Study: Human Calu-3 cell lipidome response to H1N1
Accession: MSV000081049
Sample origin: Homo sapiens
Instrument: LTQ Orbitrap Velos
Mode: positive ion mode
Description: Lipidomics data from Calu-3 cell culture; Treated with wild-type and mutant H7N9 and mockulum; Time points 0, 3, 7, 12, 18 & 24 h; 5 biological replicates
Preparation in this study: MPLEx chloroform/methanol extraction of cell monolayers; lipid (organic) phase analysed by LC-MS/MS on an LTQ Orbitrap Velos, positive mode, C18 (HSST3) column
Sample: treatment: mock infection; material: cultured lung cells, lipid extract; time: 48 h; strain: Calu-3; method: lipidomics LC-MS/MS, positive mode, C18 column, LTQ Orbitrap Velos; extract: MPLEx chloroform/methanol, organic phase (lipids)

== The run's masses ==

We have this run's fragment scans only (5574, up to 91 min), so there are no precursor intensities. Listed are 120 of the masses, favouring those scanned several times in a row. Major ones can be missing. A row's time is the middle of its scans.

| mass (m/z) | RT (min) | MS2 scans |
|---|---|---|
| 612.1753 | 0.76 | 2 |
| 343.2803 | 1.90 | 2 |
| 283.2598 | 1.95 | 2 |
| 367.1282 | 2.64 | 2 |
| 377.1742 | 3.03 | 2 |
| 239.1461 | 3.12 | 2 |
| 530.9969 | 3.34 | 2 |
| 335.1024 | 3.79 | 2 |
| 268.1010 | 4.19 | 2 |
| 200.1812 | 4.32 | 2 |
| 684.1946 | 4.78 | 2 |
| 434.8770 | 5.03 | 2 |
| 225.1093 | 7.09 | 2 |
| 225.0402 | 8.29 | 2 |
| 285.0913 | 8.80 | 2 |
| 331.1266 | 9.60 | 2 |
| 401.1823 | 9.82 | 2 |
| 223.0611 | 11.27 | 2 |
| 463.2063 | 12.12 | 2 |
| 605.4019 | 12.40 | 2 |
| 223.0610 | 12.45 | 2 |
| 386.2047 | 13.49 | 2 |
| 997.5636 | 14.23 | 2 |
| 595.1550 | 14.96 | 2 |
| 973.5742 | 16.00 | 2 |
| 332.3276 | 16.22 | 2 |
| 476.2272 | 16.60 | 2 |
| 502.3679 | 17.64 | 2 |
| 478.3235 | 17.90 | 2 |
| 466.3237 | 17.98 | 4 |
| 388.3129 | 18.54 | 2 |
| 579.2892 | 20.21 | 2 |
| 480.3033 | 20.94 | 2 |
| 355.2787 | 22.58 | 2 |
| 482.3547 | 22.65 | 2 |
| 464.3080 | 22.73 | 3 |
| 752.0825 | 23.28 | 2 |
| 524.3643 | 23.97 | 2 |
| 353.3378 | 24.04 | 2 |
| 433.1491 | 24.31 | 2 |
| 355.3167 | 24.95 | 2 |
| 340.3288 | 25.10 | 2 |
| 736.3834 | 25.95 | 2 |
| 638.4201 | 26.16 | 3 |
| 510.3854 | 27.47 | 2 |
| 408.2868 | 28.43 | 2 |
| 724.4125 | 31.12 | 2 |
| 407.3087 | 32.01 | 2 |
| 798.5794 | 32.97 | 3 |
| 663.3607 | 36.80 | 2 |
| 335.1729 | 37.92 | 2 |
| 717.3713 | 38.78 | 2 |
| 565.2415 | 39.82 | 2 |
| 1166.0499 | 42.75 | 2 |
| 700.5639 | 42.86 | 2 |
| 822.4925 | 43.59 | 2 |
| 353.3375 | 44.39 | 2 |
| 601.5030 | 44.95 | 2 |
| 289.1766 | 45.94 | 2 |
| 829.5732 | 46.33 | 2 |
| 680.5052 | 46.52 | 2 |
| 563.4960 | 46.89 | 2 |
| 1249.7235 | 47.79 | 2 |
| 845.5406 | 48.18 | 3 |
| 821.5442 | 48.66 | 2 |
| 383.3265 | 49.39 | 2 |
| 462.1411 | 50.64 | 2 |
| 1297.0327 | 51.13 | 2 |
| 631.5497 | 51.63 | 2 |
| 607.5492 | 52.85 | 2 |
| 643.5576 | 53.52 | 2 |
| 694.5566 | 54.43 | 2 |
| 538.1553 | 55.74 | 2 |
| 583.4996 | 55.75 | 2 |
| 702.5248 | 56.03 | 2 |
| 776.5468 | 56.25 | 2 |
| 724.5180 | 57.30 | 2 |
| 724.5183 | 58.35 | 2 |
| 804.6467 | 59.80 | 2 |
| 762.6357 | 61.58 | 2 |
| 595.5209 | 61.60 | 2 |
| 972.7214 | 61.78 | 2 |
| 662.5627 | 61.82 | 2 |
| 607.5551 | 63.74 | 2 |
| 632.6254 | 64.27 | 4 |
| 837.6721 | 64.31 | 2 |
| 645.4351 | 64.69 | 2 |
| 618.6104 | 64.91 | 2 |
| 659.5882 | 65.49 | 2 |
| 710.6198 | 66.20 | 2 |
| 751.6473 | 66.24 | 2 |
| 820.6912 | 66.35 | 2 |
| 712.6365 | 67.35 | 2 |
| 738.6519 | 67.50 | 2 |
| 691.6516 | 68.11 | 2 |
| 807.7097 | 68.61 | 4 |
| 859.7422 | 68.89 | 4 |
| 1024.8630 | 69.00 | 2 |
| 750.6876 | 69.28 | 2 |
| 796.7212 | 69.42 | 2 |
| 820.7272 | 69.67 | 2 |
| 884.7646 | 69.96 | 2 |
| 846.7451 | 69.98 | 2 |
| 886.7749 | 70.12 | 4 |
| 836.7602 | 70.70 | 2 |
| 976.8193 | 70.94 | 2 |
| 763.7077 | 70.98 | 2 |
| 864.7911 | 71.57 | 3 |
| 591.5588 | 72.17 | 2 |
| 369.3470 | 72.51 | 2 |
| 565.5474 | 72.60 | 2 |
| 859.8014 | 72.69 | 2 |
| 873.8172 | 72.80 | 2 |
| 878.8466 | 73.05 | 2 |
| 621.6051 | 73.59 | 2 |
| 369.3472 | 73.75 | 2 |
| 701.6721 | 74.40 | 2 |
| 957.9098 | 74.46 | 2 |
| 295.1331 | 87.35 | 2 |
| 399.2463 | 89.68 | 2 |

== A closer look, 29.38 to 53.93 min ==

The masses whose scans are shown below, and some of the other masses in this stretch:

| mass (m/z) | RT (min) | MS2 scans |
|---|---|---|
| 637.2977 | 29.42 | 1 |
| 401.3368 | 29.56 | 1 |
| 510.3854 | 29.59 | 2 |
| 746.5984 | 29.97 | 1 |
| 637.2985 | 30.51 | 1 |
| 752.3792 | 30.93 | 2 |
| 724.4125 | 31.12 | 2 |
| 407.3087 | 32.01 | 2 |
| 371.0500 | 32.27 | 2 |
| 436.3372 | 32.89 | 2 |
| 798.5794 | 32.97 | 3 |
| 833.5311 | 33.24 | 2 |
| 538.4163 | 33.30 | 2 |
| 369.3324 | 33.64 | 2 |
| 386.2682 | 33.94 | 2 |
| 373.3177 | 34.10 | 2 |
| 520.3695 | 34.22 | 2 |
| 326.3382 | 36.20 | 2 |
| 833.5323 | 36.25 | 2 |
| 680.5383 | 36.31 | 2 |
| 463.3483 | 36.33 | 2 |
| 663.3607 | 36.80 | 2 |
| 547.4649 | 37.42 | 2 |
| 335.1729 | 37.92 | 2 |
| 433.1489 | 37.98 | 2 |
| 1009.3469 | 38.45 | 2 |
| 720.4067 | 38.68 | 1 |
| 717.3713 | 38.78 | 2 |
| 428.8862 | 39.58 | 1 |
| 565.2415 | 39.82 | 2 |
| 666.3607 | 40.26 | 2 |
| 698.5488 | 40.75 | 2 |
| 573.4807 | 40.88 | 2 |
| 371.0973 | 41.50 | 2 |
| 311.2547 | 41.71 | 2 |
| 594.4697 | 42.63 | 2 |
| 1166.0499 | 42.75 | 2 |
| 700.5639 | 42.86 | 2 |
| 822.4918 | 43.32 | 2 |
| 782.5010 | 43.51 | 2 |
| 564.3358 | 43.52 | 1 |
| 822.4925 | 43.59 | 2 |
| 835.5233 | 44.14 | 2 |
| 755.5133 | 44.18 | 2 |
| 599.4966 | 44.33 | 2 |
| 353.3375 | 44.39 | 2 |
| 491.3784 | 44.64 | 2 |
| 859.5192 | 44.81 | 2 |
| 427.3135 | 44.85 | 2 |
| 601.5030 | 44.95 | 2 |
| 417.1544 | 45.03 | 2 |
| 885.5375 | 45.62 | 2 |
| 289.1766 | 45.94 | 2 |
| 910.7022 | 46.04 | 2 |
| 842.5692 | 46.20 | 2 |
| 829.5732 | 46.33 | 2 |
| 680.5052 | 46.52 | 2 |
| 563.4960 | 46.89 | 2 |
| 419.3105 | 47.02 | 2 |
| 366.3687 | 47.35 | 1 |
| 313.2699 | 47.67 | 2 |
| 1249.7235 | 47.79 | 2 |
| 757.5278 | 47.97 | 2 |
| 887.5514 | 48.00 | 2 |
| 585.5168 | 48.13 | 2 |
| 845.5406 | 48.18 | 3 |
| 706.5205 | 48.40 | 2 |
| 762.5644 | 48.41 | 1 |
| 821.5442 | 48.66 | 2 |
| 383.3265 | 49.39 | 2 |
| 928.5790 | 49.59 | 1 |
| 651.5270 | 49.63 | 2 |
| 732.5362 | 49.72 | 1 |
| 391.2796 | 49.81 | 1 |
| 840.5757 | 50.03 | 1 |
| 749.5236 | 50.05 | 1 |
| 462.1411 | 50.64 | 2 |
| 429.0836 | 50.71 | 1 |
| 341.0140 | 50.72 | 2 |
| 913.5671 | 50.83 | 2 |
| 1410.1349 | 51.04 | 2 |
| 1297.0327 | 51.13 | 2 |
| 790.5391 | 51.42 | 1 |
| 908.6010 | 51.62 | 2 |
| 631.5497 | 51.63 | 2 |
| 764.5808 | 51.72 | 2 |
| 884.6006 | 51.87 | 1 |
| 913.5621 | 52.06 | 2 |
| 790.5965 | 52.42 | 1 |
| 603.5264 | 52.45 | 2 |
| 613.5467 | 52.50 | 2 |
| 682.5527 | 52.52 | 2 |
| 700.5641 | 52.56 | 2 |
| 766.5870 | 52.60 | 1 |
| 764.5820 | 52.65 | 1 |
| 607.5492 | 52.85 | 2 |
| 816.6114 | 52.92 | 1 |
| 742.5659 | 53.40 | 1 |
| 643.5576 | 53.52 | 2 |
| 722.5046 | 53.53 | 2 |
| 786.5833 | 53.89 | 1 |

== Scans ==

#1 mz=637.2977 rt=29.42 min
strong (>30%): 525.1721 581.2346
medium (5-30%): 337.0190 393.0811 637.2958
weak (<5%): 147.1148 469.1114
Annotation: Mass differences fit C4H8 to 581.2346. Candidate ion formulas, none certain: C31H45N2O12+ 0.12.

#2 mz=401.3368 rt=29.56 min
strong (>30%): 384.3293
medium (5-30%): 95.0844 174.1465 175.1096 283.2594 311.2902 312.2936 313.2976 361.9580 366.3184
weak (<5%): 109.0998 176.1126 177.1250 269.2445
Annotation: Best ion formula, uncertain: C22H45N2O4+. The call may need more than this one scan. Much of the strong signal is not assigned to this ion.

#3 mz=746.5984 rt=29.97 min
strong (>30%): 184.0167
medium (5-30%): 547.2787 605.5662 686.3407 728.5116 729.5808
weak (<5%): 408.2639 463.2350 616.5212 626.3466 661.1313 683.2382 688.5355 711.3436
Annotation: Candidate ion formulas, none certain: C42H86NO5P2+ 0.10.

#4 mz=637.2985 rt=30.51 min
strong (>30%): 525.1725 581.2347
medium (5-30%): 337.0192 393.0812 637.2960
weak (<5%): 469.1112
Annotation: Mass differences fit C4H8 to 581.2347. Candidate ion formulas, none certain: C34H46NaO10+ 0.40.

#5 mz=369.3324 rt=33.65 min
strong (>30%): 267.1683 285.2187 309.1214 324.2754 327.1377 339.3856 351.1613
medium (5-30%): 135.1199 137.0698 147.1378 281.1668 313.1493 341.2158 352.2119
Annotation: Mass differences fit C2H7N to 324.2754. Low-mass fragments fit 147.1378 C8H19O2+.

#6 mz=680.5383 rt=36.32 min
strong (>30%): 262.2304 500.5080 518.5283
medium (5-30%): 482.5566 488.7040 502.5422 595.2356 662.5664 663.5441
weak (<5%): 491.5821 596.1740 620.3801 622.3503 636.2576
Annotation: Candidate ion formulas, none certain: C40H75NO5P+ 0.11.

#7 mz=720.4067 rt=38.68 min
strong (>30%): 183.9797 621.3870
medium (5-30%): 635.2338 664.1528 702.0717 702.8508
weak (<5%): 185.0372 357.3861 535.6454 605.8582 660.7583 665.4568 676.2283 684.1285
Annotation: Candidate ion formulas, none certain: C35H63NO12P+ 0.09.

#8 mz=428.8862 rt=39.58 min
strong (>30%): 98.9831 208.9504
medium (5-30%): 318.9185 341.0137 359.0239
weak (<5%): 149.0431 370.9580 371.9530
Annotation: Likely inorganic or metal-containing ion.

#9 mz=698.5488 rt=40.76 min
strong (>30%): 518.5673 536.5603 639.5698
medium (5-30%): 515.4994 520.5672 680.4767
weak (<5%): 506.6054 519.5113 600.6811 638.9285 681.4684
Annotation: Likely inorganic or metal-containing ion.

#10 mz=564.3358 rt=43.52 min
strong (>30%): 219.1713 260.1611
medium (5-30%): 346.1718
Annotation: Candidate ion formulas, none certain: C25H51NNaO11+ 0.14.

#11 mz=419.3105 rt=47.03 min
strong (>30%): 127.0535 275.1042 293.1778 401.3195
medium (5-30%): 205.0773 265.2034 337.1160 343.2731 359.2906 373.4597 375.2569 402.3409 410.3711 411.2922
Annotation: Mass differences fit C2H4O2 to 359.2906. Low-mass fragments fit 127.0535 C10H7+.

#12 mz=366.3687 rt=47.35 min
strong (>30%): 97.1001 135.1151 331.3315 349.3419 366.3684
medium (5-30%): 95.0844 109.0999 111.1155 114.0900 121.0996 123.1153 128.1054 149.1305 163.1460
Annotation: Mass differences fit NH3 to 349.3419, H2O + NH3 to 331.3315.

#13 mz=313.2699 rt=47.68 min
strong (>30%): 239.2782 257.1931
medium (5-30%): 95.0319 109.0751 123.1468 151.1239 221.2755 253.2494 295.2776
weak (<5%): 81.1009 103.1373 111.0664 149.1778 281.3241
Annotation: Low-mass fragments fit 109.0751 C6H9N2+.

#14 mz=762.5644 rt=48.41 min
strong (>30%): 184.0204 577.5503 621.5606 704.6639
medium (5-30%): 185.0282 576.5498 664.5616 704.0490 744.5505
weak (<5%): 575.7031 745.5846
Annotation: Best ion formula, uncertain: C41H81NO9P+. This scan alone may not settle the call.
Peak formulas, by exact mass: 744.5505 C41H79NO8P+ (H2O lost); 664.5616 C37H79NO6P+ (C4H2O3 lost); 576.5498 C34H75NO3P+

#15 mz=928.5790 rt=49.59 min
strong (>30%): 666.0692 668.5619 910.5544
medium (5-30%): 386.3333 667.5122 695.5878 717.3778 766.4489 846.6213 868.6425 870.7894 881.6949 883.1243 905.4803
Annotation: Likely formula C52H81NO13 ([M+H]+, ion C52H82NO13+).

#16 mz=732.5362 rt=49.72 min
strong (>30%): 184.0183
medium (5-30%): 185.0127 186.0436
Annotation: Best ion formula, uncertain: C40H77NO8P+. The selected precursor is its M+2 isotope peak.

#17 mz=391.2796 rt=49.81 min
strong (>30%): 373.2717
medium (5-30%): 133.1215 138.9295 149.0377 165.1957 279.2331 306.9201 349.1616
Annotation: Candidate ion formulas, none certain: C19H39N2O6+ 0.91. If right, neutral C19H38N2O6, [M+H]+. If C19H39N2O6+: fragment formulas: 373.2717 C19H37N2O5+, 279.2331 C18H31O2+, 133.1215 C7H17O2+.

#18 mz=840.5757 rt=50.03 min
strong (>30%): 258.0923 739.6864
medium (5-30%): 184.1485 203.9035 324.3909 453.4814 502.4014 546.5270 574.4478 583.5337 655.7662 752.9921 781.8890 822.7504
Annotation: Best ion formula, uncertain: C46H83NO10P+. This scan alone may not settle the call.
Peak formulas, by exact mass: 574.4478 C35H60NO5+; 546.5270 C36H68NO2+; 502.4014 C28H57NO4P+; 258.0923 C18H12NO+

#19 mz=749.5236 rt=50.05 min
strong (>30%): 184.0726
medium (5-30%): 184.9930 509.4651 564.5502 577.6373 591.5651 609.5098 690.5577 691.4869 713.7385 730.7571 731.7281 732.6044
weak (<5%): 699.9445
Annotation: Tentatively the lipid SM 37:7;O3 (C42H73N2O7P, [M+H]+).
Peak formulas, by exact mass: 564.5502 C40H70N+; 509.4651 C31H61N2O3+; 184.0726 C5H15NO4P+

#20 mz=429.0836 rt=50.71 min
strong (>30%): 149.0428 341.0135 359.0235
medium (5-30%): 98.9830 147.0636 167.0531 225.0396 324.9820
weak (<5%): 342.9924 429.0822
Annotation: Probably not a sample metabolite as such: magnesium adduct ion, MgC18H19N3O6S+.

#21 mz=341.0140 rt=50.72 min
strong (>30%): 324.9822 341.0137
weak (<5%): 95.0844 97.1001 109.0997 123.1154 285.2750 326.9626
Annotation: Candidate ion formulas, none certain: C13H9O11+ 0.37.

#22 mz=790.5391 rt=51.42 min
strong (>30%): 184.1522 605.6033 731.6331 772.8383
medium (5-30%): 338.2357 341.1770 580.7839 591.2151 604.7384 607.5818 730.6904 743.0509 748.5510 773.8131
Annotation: Best ion formula, uncertain: C45H77NO8P+. This scan alone may not settle the call. Much of the strong signal is not assigned to this ion.

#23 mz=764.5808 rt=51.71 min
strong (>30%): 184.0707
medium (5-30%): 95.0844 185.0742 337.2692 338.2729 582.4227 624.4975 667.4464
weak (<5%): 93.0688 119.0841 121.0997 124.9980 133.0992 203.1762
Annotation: Best ion formula, uncertain: C41H83NO9P+. This scan alone may not settle the call.

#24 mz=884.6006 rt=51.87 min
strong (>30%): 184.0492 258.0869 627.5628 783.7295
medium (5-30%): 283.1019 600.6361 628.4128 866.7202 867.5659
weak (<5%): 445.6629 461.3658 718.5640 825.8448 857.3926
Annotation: Best ion formula, uncertain: C48H87NO11P+. This scan alone may not settle the call.
Peak formulas, by exact mass: 718.5640 C43H76NO7+

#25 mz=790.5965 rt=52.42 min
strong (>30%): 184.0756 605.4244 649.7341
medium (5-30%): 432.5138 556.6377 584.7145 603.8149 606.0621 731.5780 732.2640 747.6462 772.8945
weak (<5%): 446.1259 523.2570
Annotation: Best ion formula, uncertain: C43H85NO9P+. Much of the strong signal is not assigned to this ion.

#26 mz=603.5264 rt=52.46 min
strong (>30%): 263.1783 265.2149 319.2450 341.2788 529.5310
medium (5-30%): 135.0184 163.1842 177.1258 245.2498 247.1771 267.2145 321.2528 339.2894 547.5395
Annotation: Best ion formula, uncertain: C39H69O4+. The selected precursor is its M+2 isotope peak.

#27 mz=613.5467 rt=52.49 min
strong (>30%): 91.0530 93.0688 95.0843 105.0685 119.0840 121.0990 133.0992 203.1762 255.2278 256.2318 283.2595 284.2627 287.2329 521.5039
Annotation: No confident match or formula.

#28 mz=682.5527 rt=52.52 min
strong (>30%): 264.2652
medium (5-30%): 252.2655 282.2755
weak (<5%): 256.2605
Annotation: Likely inorganic or metal-containing ion. This scan alone may not settle the call.

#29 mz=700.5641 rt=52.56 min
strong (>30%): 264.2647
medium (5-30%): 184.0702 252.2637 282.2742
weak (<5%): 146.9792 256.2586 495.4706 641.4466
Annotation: Candidate ion formulas, none certain: C38H80NNaO6P+ 0.14.

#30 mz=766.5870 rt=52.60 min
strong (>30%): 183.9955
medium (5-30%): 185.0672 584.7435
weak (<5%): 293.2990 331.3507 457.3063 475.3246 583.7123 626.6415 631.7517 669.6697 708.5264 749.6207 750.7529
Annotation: Tentatively the lipid PS O-35:0 (C41H82NO9P, [M+H]+). The selected precursor is its M+2 isotope peak.

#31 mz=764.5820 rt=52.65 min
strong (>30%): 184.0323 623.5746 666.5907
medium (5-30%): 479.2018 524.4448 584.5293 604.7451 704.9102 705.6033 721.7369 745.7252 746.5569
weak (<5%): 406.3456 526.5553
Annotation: Best ion formula, uncertain: C41H83NO9P+. This scan alone may not settle the call.

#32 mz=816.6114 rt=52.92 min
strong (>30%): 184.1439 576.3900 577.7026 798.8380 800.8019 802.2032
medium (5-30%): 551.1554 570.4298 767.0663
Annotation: Best ion formula, uncertain: C45H87NO9P+. This scan alone may not settle the call. Much of the strong signal is not assigned to this ion.

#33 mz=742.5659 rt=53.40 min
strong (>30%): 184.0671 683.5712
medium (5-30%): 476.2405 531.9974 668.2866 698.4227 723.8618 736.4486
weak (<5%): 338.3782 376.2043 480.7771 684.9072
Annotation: Best ion formula, uncertain: C40H80NNaO7P+. The selected precursor is its M+2 isotope peak.

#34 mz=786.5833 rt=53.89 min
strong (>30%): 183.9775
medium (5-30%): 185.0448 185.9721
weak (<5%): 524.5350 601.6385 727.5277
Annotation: Best ion formula, uncertain: C44H83NO8P+. The selected precursor is its M+2 isotope peak.

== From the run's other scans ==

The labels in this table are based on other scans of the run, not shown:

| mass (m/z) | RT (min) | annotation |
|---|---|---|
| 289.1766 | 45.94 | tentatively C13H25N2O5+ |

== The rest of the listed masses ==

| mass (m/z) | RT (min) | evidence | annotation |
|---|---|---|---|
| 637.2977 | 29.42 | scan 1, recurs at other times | not assigned (perhaps background, or a peak's tail) |
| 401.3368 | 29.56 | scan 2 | tentatively C22H45N2O4+ (the spectrum may be mixed) |
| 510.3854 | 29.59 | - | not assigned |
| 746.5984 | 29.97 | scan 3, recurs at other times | not assigned (perhaps background, or a peak's tail) |
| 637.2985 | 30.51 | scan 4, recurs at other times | not assigned (perhaps background, or a peak's tail) |
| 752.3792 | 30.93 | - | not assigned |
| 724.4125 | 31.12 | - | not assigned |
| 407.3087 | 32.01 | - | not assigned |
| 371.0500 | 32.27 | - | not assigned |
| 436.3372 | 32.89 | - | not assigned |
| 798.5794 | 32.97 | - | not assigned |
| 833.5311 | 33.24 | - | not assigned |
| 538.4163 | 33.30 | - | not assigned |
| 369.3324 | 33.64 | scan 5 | not assigned |
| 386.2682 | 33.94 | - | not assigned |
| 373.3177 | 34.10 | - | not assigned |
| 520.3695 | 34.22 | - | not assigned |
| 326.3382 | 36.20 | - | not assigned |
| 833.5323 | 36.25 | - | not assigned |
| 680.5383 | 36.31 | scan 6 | not assigned |
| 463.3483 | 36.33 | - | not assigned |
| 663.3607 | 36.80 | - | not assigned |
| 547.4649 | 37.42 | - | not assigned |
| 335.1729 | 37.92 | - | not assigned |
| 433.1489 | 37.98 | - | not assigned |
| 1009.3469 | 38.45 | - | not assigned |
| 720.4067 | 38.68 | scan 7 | not assigned |
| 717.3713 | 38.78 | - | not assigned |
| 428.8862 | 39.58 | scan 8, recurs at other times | probably an inorganic or metal-containing ion (perhaps background, or a peak's tail) |
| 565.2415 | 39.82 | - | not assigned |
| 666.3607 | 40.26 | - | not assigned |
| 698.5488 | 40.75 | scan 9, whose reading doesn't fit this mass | not assigned |
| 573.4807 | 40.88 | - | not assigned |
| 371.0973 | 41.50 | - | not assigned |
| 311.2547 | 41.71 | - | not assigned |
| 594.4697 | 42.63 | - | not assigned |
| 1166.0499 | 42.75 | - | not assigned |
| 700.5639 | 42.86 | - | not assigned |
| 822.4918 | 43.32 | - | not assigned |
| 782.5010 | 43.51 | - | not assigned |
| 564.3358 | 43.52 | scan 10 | not assigned |
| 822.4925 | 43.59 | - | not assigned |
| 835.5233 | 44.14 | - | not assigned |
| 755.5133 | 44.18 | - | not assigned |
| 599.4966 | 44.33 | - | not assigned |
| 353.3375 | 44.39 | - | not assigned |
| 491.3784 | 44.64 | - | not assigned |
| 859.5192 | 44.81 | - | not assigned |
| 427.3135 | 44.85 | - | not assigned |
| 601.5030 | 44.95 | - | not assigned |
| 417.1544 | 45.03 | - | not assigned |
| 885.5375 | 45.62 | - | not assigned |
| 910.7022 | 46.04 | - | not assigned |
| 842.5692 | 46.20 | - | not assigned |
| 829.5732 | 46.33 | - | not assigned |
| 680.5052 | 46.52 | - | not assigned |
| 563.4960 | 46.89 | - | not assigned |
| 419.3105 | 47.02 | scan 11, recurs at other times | not assigned (perhaps background, or a peak's tail) |
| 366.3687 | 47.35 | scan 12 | not assigned |
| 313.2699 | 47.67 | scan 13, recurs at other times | not assigned (perhaps background, or a peak's tail) |
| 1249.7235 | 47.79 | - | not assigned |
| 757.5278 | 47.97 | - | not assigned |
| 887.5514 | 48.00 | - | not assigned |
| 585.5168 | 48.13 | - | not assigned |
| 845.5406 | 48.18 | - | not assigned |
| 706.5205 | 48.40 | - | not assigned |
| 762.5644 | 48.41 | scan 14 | tentatively C41H81NO9P+ |
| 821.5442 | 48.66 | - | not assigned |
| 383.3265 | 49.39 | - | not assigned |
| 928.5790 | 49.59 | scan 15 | probably C52H81NO13 [M+H]+ |
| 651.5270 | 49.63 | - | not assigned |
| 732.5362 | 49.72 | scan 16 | perhaps an isotope peak of C40H77NO8P+ |
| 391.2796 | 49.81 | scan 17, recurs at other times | not assigned (perhaps background, or a peak's tail) |
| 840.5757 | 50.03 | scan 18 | tentatively C46H83NO10P+ |
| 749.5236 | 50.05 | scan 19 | tentatively SM 37:7;O3, C42H73N2O7P [M+H]+ |
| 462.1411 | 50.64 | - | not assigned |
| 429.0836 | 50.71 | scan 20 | probably a magnesium adduct ion |
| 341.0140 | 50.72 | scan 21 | not assigned |
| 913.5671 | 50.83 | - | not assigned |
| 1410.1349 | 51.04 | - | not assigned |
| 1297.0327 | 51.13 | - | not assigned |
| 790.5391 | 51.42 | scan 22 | tentatively C45H77NO8P+ (the spectrum may be mixed) |
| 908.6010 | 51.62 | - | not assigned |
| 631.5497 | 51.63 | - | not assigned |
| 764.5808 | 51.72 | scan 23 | tentatively C41H83NO9P+ |
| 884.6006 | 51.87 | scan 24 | tentatively C48H87NO11P+ |
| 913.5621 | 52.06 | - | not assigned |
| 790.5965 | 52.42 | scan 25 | tentatively C43H85NO9P+ (the spectrum may be mixed) |
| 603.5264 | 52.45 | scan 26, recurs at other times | perhaps an isotope peak of C39H69O4+ (perhaps background, or a peak's tail) |
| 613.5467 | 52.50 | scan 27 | not assigned |
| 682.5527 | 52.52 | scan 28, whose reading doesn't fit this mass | not assigned |
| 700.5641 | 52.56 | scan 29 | not assigned |
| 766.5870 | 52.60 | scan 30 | perhaps an isotope peak of C41H83NO9P+ |
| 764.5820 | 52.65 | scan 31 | tentatively C41H83NO9P+ |
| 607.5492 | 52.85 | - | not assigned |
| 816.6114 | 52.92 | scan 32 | tentatively C45H87NO9P+ (the spectrum may be mixed) |
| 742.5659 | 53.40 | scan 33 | perhaps an isotope peak of C40H80NNaO7P+ |
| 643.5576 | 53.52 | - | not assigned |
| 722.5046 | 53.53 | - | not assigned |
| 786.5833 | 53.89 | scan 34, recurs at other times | perhaps an isotope peak of C44H83NO8P+ (perhaps background, or a peak's tail) |